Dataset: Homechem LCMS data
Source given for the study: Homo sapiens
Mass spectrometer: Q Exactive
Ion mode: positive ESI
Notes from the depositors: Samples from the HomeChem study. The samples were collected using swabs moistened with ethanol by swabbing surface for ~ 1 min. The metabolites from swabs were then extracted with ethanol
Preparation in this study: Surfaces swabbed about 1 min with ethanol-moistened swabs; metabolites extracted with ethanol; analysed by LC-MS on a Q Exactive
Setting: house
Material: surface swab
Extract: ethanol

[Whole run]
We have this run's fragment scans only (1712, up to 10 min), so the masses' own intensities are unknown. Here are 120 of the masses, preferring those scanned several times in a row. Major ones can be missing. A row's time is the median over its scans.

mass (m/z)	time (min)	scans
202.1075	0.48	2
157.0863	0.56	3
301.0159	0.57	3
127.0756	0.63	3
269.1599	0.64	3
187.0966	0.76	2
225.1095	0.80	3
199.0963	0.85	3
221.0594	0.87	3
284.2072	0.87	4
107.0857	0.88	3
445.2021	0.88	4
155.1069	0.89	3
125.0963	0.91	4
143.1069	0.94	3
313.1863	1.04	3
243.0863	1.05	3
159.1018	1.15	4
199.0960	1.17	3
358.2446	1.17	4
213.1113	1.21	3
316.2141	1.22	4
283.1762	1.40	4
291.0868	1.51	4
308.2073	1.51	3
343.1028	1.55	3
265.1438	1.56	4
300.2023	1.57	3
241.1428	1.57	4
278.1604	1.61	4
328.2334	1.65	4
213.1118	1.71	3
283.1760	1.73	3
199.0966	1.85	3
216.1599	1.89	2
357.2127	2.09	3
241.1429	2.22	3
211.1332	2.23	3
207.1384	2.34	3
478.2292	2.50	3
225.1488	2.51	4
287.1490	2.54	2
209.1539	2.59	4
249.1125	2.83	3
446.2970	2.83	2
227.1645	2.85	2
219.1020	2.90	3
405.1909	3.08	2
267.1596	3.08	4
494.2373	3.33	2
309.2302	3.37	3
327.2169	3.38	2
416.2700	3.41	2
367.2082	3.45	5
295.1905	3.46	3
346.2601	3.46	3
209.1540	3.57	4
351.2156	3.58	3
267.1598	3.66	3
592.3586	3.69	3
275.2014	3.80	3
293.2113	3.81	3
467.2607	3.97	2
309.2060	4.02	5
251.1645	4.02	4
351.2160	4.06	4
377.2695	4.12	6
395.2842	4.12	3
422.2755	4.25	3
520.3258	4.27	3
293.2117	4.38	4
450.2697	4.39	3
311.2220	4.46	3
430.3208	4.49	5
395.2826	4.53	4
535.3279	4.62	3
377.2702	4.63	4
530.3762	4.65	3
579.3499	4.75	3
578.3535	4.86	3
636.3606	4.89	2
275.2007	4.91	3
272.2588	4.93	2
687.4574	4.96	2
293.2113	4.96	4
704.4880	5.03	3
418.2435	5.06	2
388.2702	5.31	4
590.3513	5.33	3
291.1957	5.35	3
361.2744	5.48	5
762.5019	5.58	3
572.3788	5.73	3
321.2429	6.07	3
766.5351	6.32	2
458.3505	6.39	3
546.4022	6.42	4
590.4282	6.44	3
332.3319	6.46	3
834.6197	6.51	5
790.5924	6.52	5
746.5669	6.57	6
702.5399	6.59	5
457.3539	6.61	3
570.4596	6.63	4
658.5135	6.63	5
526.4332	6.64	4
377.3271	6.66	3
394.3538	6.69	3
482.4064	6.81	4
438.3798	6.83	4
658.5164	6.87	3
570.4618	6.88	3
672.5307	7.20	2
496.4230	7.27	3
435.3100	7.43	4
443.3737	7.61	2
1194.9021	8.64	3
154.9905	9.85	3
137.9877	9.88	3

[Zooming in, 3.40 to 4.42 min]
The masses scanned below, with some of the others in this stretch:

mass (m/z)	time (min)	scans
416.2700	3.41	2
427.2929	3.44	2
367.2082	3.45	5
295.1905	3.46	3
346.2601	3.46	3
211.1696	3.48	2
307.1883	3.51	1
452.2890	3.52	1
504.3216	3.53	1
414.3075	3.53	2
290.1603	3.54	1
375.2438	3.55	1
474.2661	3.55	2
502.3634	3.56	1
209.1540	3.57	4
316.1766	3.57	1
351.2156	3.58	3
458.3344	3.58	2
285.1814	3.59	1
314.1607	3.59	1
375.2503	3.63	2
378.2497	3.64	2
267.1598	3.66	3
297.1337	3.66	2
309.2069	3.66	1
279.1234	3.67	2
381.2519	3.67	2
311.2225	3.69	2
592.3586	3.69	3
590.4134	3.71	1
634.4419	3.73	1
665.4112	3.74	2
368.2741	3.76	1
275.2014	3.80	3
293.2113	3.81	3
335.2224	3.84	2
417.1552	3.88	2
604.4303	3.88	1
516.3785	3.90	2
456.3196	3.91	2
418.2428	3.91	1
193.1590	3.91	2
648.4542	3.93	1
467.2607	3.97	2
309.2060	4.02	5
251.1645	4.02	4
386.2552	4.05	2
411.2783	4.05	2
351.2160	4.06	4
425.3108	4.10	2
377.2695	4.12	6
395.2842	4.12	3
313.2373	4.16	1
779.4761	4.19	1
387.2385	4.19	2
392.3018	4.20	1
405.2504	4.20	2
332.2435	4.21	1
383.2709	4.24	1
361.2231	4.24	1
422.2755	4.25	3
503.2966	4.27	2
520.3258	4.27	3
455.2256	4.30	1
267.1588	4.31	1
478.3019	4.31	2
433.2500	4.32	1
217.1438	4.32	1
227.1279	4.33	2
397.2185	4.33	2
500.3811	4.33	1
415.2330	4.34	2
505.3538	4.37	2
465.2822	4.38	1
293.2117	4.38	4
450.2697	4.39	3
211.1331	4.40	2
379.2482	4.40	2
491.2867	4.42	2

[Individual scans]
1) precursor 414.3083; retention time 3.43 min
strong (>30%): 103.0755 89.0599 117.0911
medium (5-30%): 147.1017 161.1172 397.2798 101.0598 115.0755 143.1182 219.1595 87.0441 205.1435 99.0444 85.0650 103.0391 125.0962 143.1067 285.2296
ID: Ion C19H44NO8+, likely [M+NH4]+ of C19H40O8; structure open. (p = 0.90). Class: Organooxygen compounds.
Assigned peaks: 397.2798: C19H41O8+ loss of NH3; 219.1595: C11H23O4+; 205.1435: C10H21O4+; 161.1172: C8H17O3+; 147.1017: C7H15O3+; 143.1067: C8H15O2+; 125.0962: C8H13O+; 117.0911: C6H13O2+; 115.0755: C6H11O2+; 103.0755: C5H11O2+; 103.0391: C4H7O3+; 101.0598: C5H9O2+; 99.0444: C5H7O2+; 89.0599: C4H9O2+; 87.0441: C4H7O2+; 85.0650: C5H9O+

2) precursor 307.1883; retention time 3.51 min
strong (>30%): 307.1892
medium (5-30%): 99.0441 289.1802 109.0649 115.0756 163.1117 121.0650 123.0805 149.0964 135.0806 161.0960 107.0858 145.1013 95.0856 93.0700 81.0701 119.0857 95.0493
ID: Tentative composition C16H28NaO4+. The call may need more than this one scan. (p = 0.57).
Assigned peaks: 307.1892: C16H28NaO4+ (precursor); 163.1117: C11H15O+; 161.0960: C11H13O+; 149.0964: C10H13O+; 145.1013: C11H13+; 135.0806: C9H11O+; 123.0805: C8H11O+ loss of C8H17NaO3; 121.0650: C8H9O+; 119.0857: C9H11+; 115.0756: C6H11O2+ loss of C10H17NaO2; 109.0649: C7H9O+ loss of C9H19NaO3; 107.0858: C8H11+; 99.0441: C5H7O2+; 95.0856: C7H11+; 95.0493: C6H7O+; 93.0700: C7H9+; 81.0701: C6H9+

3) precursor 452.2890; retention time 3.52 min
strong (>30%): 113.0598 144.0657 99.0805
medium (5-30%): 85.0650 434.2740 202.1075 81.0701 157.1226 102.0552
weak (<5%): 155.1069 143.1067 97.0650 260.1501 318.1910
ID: Fragments with one fitting formula: 157.1226 C9H17O2+, 144.0657 C6H10NO3+, 113.0598 C6H9O2+, 102.0552 C4H8NO2+, 99.0805 C6H11O+, 85.0650 C5H9O+, 81.0701 C6H9+.

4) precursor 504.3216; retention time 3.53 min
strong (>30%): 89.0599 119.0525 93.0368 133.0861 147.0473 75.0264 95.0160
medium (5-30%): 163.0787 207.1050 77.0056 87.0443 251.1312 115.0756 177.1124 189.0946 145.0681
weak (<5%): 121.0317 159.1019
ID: Fragments with one fitting formula: 133.0861 C6H13O3+, 115.0756 C6H11O2+, 89.0599 C4H9O2+, 87.0443 C4H7O2+. Possible markers: 133.0861 (polyethylene glycol unit), 89.0599 (polyethylene glycol unit).

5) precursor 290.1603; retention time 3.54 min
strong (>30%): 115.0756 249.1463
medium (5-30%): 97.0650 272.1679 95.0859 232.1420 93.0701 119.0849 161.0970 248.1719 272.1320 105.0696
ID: Tentative composition C13H24NO6+. This scan alone may not settle the call. (p = 0.78).
Assigned peaks: 161.0970: C11H13O+; 119.0849: C9H11+; 115.0756: C6H11O2+ loss of C7H13NO4; 105.0696: C8H9+; 97.0650: C6H9O+ loss of C7H15NO5; 95.0859: C7H11+ loss of C6H13NO6; 93.0701: C7H9+ loss of C6H15NO6

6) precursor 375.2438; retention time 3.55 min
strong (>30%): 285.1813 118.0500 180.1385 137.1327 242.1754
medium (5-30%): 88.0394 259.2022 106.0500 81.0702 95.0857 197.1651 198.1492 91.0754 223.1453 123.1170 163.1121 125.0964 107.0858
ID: Fragments with one fitting formula: 163.1121 C11H15O+, 137.1327 C10H17+, 125.0964 C8H13O+, 123.1170 C9H15+, 118.0500 C4H8NO3+, 107.0858 C8H11+, 106.0500 C3H8NO3+, 95.0857 C7H11+, 91.0754 C4H11O2+, 88.0394 C3H6NO2+, 81.0702 C6H9+.

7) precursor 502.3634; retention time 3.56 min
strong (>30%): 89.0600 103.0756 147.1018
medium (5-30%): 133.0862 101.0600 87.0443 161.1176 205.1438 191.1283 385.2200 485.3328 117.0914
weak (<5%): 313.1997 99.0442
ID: Fragments with one fitting formula: 161.1176 C8H17O3+, 147.1018 C7H15O3+, 133.0862 C6H13O3+, 117.0914 C6H13O2+, 103.0756 C5H11O2+, 101.0600 C5H9O2+, 89.0600 C4H9O2+, 87.0443 C4H7O2+. Possible markers: 133.0862 (polyethylene glycol unit), 89.0600 (polyethylene glycol unit).

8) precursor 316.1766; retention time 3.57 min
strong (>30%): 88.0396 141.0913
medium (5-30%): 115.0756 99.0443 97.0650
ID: Candidate ion formulas, none certain: C15H26NO6+ 0.67. Under C15H26NO6+: fragment formulas: 141.0913 C8H13O2+, 115.0756 C6H11O2+, 99.0443 C5H7O2+, 97.0650 C6H9O+, 88.0396 C3H6NO2+.

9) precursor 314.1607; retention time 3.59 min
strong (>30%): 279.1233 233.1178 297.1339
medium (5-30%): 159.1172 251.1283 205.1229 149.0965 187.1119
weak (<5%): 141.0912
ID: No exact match. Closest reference: Ambrosic acid, C=C(C(=O)O)C1CC2(C)C(=O)CCC23OC1CC3C ([M+NH4]+ 282.1700), shifted by +31.9898 (+O2). (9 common, 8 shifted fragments) So [M+NH4]+ of C15H20O6. The scaffold is a hypothesis.
Assigned peaks: 297.1339: C15H21O6+ loss of NH3; 279.1233: C15H19O5+ loss of H2O + NH3; 251.1283: C14H19O4+ loss of CH5NO2; 233.1178: C14H17O3+; 205.1229: C13H17O2+ loss of C2H7NO4; 187.1119: C13H15O+; 159.1172: C12H15+ loss of C3H9NO6; 149.0965: C10H13O+ loss of C5H11NO5

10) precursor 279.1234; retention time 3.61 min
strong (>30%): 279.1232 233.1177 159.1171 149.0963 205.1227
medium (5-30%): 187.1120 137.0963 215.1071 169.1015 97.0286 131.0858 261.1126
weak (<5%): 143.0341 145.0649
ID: Comes out with scan 9, and together they fit one molecule, C15H20O6, as [M+NH4]+ there and [M+H-H2O]+ here. The ion is then C15H19O5+.
Assigned peaks: 279.1232: C15H19O5+ (precursor); 261.1126: C15H17O4+ loss of H2O; 233.1177: C14H17O3+ loss of CH2O2; 215.1071: C14H15O2+ loss of CH2O2 + H2O; 205.1227: C13H17O2+ loss of C2H2O3; 187.1120: C13H15O+ loss of C2H4O4; 169.1015: C13H13+ loss of C2H6O5; 159.1171: C12H15+ loss of C3H4O5; 149.0963: C10H13O+ loss of C5H6O4; 131.0858: C10H11+ loss of C5H8O5

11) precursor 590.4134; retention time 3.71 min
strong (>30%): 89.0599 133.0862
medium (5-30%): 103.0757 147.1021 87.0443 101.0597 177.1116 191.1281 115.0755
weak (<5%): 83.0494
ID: Ion C27H60NO12+, likely [M+NH4]+ of C27H56O12; structure open. (p = 0.94). Class: Organooxygen compounds.
Assigned peaks: 191.1281: C9H19O4+; 177.1116: C8H17O4+; 147.1021: C7H15O3+; 133.0862: C6H13O3+; 115.0755: C6H11O2+; 103.0757: C5H11O2+; 101.0597: C5H9O2+; 89.0599: C4H9O2+; 87.0443: C4H7O2+; 83.0494: C5H7O+

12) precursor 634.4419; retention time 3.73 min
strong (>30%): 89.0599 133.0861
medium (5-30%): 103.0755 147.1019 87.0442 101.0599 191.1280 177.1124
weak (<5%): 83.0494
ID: Fragments with one fitting formula: 147.1019 C7H15O3+, 133.0861 C6H13O3+, 103.0755 C5H11O2+, 101.0599 C5H9O2+, 89.0599 C4H9O2+, 87.0442 C4H7O2+. Possible markers: 133.0861 (polyethylene glycol unit), 89.0599 (polyethylene glycol unit).

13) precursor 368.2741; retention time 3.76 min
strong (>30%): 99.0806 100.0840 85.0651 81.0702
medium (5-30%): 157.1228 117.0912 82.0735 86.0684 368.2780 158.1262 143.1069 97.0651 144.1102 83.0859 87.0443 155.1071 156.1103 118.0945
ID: Fragments with one fitting formula: 157.1228 C9H17O2+, 155.1071 C9H15O2+, 143.1069 C8H15O2+, 117.0912 C6H13O2+, 99.0806 C6H11O+, 97.0651 C6H9O+, 87.0443 C4H7O2+, 85.0651 C5H9O+, 83.0859 C6H11+, 81.0702 C6H9+.

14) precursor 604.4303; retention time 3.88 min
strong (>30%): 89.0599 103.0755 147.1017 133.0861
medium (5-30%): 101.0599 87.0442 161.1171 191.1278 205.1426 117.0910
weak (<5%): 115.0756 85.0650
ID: Ion C28H62NO12+, likely [M+NH4]+ of C28H58O12; structure open. (p = 0.93). Class: Organooxygen compounds.
Assigned peaks: 191.1278: C9H19O4+; 161.1171: C8H17O3+; 147.1017: C7H15O3+; 133.0861: C6H13O3+; 117.0910: C6H13O2+; 115.0756: C6H11O2+; 103.0755: C5H11O2+; 101.0599: C5H9O2+; 89.0599: C4H9O2+; 87.0442: C4H7O2+; 85.0650: C5H9O+

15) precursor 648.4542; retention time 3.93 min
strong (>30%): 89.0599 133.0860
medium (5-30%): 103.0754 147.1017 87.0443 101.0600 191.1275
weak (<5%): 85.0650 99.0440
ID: Ion C30H66NO13+, likely [M+NH4]+ of C30H62O13; structure open. (p = 0.87). Class: Organooxygen compounds.
Assigned peaks: 191.1275: C9H19O4+; 147.1017: C7H15O3+; 133.0860: C6H13O3+; 103.0754: C5H11O2+; 101.0600: C5H9O2+; 99.0440: C5H7O2+; 89.0599: C4H9O2+; 87.0443: C4H7O2+; 85.0650: C5H9O+

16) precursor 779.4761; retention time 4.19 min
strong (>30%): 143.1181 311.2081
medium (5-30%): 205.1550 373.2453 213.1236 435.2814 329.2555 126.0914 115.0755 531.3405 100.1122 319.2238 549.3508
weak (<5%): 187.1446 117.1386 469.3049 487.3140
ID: Fragments with one fitting formula: 143.1181 C7H15N2O+, 126.0914 C7H12NO+, 115.0755 C6H11O2+, 100.1122 C6H14N+.

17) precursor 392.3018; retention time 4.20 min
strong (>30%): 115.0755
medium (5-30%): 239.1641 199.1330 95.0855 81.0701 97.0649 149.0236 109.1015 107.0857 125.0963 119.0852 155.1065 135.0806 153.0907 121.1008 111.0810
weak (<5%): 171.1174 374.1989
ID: Tentative composition C20H42NO6+. Another ion of the same compound would help confirm this. (p = 0.52).
Assigned peaks: 199.1330: C11H19O3+; 171.1174: C13H15+; 155.1065: C9H15O2+; 153.0907: C9H13O2+; 135.0806: C9H11O+; 125.0963: C8H13O+; 121.1008: C9H13+; 119.0852: C9H11+; 115.0755: C6H11O2+; 111.0810: C7H11O+; 109.1015: C8H13+; 107.0857: C8H11+; 97.0649: C6H9O+; 95.0855: C7H11+; 81.0701: C6H9+

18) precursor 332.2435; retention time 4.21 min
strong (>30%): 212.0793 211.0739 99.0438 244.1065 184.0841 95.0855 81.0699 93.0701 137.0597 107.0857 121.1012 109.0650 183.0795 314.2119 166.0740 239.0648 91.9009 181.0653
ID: Tentative composition C17H34NO5+. This scan alone may not settle the call.

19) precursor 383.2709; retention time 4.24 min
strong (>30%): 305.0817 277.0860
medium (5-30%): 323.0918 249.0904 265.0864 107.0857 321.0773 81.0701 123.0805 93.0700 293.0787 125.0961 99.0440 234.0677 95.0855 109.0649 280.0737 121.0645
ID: Tentative composition C24H35N2O2+. This scan alone may not settle the call.

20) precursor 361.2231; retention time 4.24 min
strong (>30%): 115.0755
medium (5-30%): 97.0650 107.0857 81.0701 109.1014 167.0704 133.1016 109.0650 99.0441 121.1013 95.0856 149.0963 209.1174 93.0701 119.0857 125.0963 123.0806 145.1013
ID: Candidate ion formulas, none certain: C18H33O7+ 0.75. Top candidate: [M+H]+ of C18H32O7. Under C18H33O7+: fragment formulas: 167.0704 C9H11O3+, 149.0963 C10H13O+, 145.1013 C11H13+, 133.1016 C10H13+, 125.0963 C8H13O+, 123.0806 C8H11O+, 121.1013 C9H13+, 119.0857 C9H11+, 115.0755 C6H11O2+, 109.1014 C8H13+, 109.0650 C7H9O+, 107.0857 C8H11+, 99.0441 C5H7O2+, 97.0650 C6H9O+, 95.0856 C7H11+, 93.0701 C7H9+, 81.0701 C6H9+.

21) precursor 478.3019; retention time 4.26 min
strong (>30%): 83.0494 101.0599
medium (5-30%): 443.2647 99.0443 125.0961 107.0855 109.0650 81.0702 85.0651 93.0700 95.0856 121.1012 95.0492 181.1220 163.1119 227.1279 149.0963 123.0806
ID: Tentative composition C23H44NO9+. (p = 0.85).
Assigned peaks: 443.2647: C23H39O8+ loss of H2O + NH3; 227.1279: C12H19O4+; 181.1220: C11H17O2+; 163.1119: C11H15O+; 149.0963: C10H13O+; 125.0961: C8H13O+; 123.0806: C8H11O+; 121.1012: C9H13+; 109.0650: C7H9O+; 107.0855: C8H11+; 101.0599: C5H9O2+; 99.0443: C5H7O2+; 95.0856: C7H11+; 95.0492: C6H7O+; 93.0700: C7H9+; 85.0651: C5H9O+; 83.0494: C5H7O+; 81.0702: C6H9+

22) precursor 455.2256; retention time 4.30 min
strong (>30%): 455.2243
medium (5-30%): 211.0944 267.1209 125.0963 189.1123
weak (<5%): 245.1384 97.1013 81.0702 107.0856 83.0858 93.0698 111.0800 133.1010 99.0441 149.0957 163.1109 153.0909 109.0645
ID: Tentative composition C21H36NaO9+.
Assigned peaks: 455.2243: C21H36NaO9+ (precursor); 267.1209: C12H20NaO5+ loss of C9H16O4; 245.1384: C12H21O5+; 211.0944: C9H16NaO4+; 189.1123: C9H17O4+; 153.0909: C9H13O2+; 149.0957: C10H13O+; 133.1010: C10H13+; 125.0963: C8H13O+; 111.0800: C7H11O+; 109.0645: C7H9O+; 107.0856: C8H11+; 99.0441: C5H7O2+; 97.1013: C7H13+; 93.0698: C7H9+; 83.0858: C6H11+; 81.0702: C6H9+

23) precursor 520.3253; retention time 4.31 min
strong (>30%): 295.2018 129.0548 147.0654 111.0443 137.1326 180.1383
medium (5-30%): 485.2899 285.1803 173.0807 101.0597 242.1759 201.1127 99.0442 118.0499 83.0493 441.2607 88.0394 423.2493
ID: Fragments with one fitting formula: 147.0654 C6H11O4+, 137.1326 C10H17+, 129.0548 C6H9O3+, 118.0499 C4H8NO3+, 111.0443 C6H7O2+, 101.0597 C5H9O2+, 99.0442 C5H7O2+, 88.0394 C3H6NO2+, 83.0493 C5H7O+.

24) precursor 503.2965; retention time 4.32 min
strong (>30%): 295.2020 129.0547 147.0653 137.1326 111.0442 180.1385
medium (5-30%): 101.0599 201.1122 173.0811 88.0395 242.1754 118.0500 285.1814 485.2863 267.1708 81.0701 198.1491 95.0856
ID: Ion C24H43N2O9+, likely [M+H]+ of C24H42N2O9; structure open. (p = 0.71).
Assigned peaks: 485.2863: C24H41N2O8+ loss of H2O; 295.2020: C16H27N2O3+; 285.1814: C14H25N2O4+; 267.1708: C14H23N2O3+; 242.1754: C13H24NO3+; 201.1122: C10H17O4+; 198.1491: C11H20NO2+; 180.1385: C11H18NO+; 173.0811: C8H13O4+; 147.0653: C6H11O4+; 137.1326: C10H17+; 129.0547: C6H9O3+; 118.0500: C4H8NO3+; 111.0442: C6H7O2+; 101.0599: C5H9O2+; 95.0856: C7H11+; 88.0395: C3H6NO2+; 81.0701: C6H9+

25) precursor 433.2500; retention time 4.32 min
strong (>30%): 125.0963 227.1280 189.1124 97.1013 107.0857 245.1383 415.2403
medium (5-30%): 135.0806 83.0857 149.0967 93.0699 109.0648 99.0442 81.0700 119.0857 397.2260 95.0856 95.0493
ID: Neutral losses: H2O to 415.2403. Fragments with one fitting formula: 149.0967 C10H13O+, 135.0806 C9H11O+, 125.0963 C8H13O+, 119.0857 C9H11+, 109.0648 C7H9O+, 107.0857 C8H11+, 99.0442 C5H7O2+, 97.1013 C7H13+, 95.0856 C7H11+, 95.0493 C6H7O+, 93.0699 C7H9+, 83.0857 C6H11+, 81.0700 C6H9+.

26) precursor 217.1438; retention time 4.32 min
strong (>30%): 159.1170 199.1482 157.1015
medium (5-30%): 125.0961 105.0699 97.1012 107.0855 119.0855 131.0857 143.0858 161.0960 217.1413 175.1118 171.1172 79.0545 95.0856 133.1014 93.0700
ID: Ion C11H21O4+, likely [M+H]+ of C11H20O4; structure open.

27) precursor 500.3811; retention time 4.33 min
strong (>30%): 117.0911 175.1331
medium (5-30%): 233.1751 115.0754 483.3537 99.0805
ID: [M+NH4]+ of C24H50O9, probably PPG (8), CC(O)COC(C)COC(C)COC(C)COC(C)COC(C)COC(C)COC(C)CO. (p = 0.77). Class: Organooxygen compounds.
Chance of each structure for C24H50O9 [M+NH4]+: PPG (8), CC(O)COC(C)COC(C)COC(C)COC(C)COC(C)COC(C)COC(C)CO: 0.77; OCCCOCCCOCCCOCCCOCCCOCCCOCCCOCCCO: 0.05; CC(O)COC(C)COC(C)COC(C)COCC(C)OCC(C)OCC(C)OCC(C)O: 0.04; not listed: 0.14
Assigned peaks: 483.3537: C24H51O9+ loss of NH3; 233.1751: C12H25O4+; 175.1331: C9H19O3+; 117.0911: C6H13O2+; 115.0754: C6H11O2+; 99.0805: C6H11O+

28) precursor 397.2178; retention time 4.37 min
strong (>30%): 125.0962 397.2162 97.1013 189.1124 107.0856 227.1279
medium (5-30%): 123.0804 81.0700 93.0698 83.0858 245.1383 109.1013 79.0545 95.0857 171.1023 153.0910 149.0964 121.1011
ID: Candidate ion formulas, none certain: C18H38O5PS+ 0.87. Top candidate: [M+H]+ of C18H37O5PS. Under C18H38O5PS+: fragment formulas: 153.0910 C9H13O2+, 149.0964 C10H13O+, 125.0962 C8H13O+, 123.0804 C8H11O+, 121.1011 C9H13+, 109.1013 C8H13+, 107.0856 C8H11+, 97.1013 C7H13+, 95.0857 C7H11+, 93.0698 C7H9+, 83.0858 C6H11+, 81.0700 C6H9+, 79.0545 C6H7+.

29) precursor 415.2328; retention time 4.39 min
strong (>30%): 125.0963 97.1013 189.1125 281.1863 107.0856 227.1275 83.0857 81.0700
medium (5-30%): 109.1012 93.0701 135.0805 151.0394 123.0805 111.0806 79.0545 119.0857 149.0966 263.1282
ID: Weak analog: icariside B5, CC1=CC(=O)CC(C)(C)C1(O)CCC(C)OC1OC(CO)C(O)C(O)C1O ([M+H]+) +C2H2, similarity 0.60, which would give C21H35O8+. Candidate ion formulas, none certain: C21H35O8+ 0.74. Under C21H35O8+: fragments: 227.1275 C12H19O4+, 189.1125 C9H17O4+, 151.0394 C8H7O3+, 149.0966 C10H13O+, 135.0805 C9H11O+, 125.0963 C8H13O+, 123.0805 C8H11O+, 119.0857 C9H11+, 111.0806 C7H11O+, 109.1012 C8H13+, 107.0856 C8H11+, 97.1013 C7H13+, 93.0701 C7H9+, 83.0857 C6H11+, 81.0700 C6H9+, 79.0545 C6H7+.

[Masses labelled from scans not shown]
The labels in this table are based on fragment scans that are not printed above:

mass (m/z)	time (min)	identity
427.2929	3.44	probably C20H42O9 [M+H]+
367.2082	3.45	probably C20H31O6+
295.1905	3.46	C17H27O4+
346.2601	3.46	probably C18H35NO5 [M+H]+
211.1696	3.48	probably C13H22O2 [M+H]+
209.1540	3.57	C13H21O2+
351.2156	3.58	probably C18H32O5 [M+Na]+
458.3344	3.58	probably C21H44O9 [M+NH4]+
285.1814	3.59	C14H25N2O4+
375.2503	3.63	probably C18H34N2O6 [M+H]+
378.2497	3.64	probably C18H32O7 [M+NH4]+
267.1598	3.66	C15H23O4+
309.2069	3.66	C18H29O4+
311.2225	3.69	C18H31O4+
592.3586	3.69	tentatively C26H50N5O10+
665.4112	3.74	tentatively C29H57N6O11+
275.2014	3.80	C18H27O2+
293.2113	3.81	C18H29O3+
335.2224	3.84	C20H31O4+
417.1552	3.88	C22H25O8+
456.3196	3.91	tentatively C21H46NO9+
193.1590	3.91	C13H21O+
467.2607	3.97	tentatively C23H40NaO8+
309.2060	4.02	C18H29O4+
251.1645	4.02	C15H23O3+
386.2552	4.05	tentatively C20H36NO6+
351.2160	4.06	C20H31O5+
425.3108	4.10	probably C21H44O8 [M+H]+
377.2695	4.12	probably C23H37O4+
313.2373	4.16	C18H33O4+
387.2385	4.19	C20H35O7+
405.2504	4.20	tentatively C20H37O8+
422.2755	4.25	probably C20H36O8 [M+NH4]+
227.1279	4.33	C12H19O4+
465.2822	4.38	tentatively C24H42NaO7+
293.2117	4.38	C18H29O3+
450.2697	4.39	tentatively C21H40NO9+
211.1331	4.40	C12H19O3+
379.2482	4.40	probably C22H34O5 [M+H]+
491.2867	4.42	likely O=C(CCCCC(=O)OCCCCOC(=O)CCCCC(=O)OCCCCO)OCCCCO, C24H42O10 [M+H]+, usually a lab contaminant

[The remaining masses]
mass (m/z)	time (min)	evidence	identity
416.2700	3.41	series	probably an ethoxylated polymer, one of a series 44.026 Da apart in neutral mass
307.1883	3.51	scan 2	tentatively C16H28NaO4+
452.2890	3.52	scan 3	unlabelled
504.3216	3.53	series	probably an ethoxylated polymer, one of a series 44.026 Da apart in neutral mass
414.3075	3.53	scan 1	probably C19H40O8 [M+NH4]+
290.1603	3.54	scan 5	tentatively C13H24NO6+
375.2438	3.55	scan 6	unlabelled
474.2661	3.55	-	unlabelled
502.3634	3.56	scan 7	unlabelled
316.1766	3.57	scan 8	unlabelled
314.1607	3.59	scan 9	probably C15H20O6 [M+NH4]+
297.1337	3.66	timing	probably [M+H]+ of the molecule that gives 314.1607 (C15H20O6)
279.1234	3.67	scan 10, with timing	probably [M+H-H2O]+ of the molecule that gives 314.1607 (C15H20O6)
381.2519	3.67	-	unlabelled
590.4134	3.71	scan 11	probably C27H56O12 [M+NH4]+
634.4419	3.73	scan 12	unlabelled
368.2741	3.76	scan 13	unlabelled
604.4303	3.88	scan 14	probably C28H58O12 [M+NH4]+, in a PEG-type series, so probably a contaminant
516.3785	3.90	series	probably an ethoxylated polymer, one of a series 44.026 Da apart in neutral mass
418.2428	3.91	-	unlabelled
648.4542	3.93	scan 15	probably C30H62O13 [M+NH4]+, in a PEG-type series, so probably a contaminant
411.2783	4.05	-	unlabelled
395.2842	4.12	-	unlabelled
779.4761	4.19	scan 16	unlabelled
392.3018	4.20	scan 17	tentatively C20H42NO6+
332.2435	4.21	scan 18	tentatively C17H34NO5+
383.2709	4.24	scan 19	tentatively C24H35N2O2+
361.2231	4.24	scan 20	unlabelled
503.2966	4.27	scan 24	probably C24H42N2O9 [M+H]+
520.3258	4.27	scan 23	unlabelled
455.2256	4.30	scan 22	tentatively C21H36NaO9+
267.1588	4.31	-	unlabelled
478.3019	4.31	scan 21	tentatively C23H44NO9+
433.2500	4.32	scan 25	unlabelled
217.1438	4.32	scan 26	probably C11H20O4 [M+H]+
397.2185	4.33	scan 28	unlabelled
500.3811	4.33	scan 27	likely PPG (8), C24H50O9 [M+NH4]+, usually a lab contaminant
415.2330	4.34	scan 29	unlabelled
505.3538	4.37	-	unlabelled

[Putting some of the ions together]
- At 3.59 min, 3 masses probably come from one molecule, C15H20O6: 314.1607 [M+NH4]+, 297.1337 [M+H]+ and 279.1234 [M+H-H2O]+.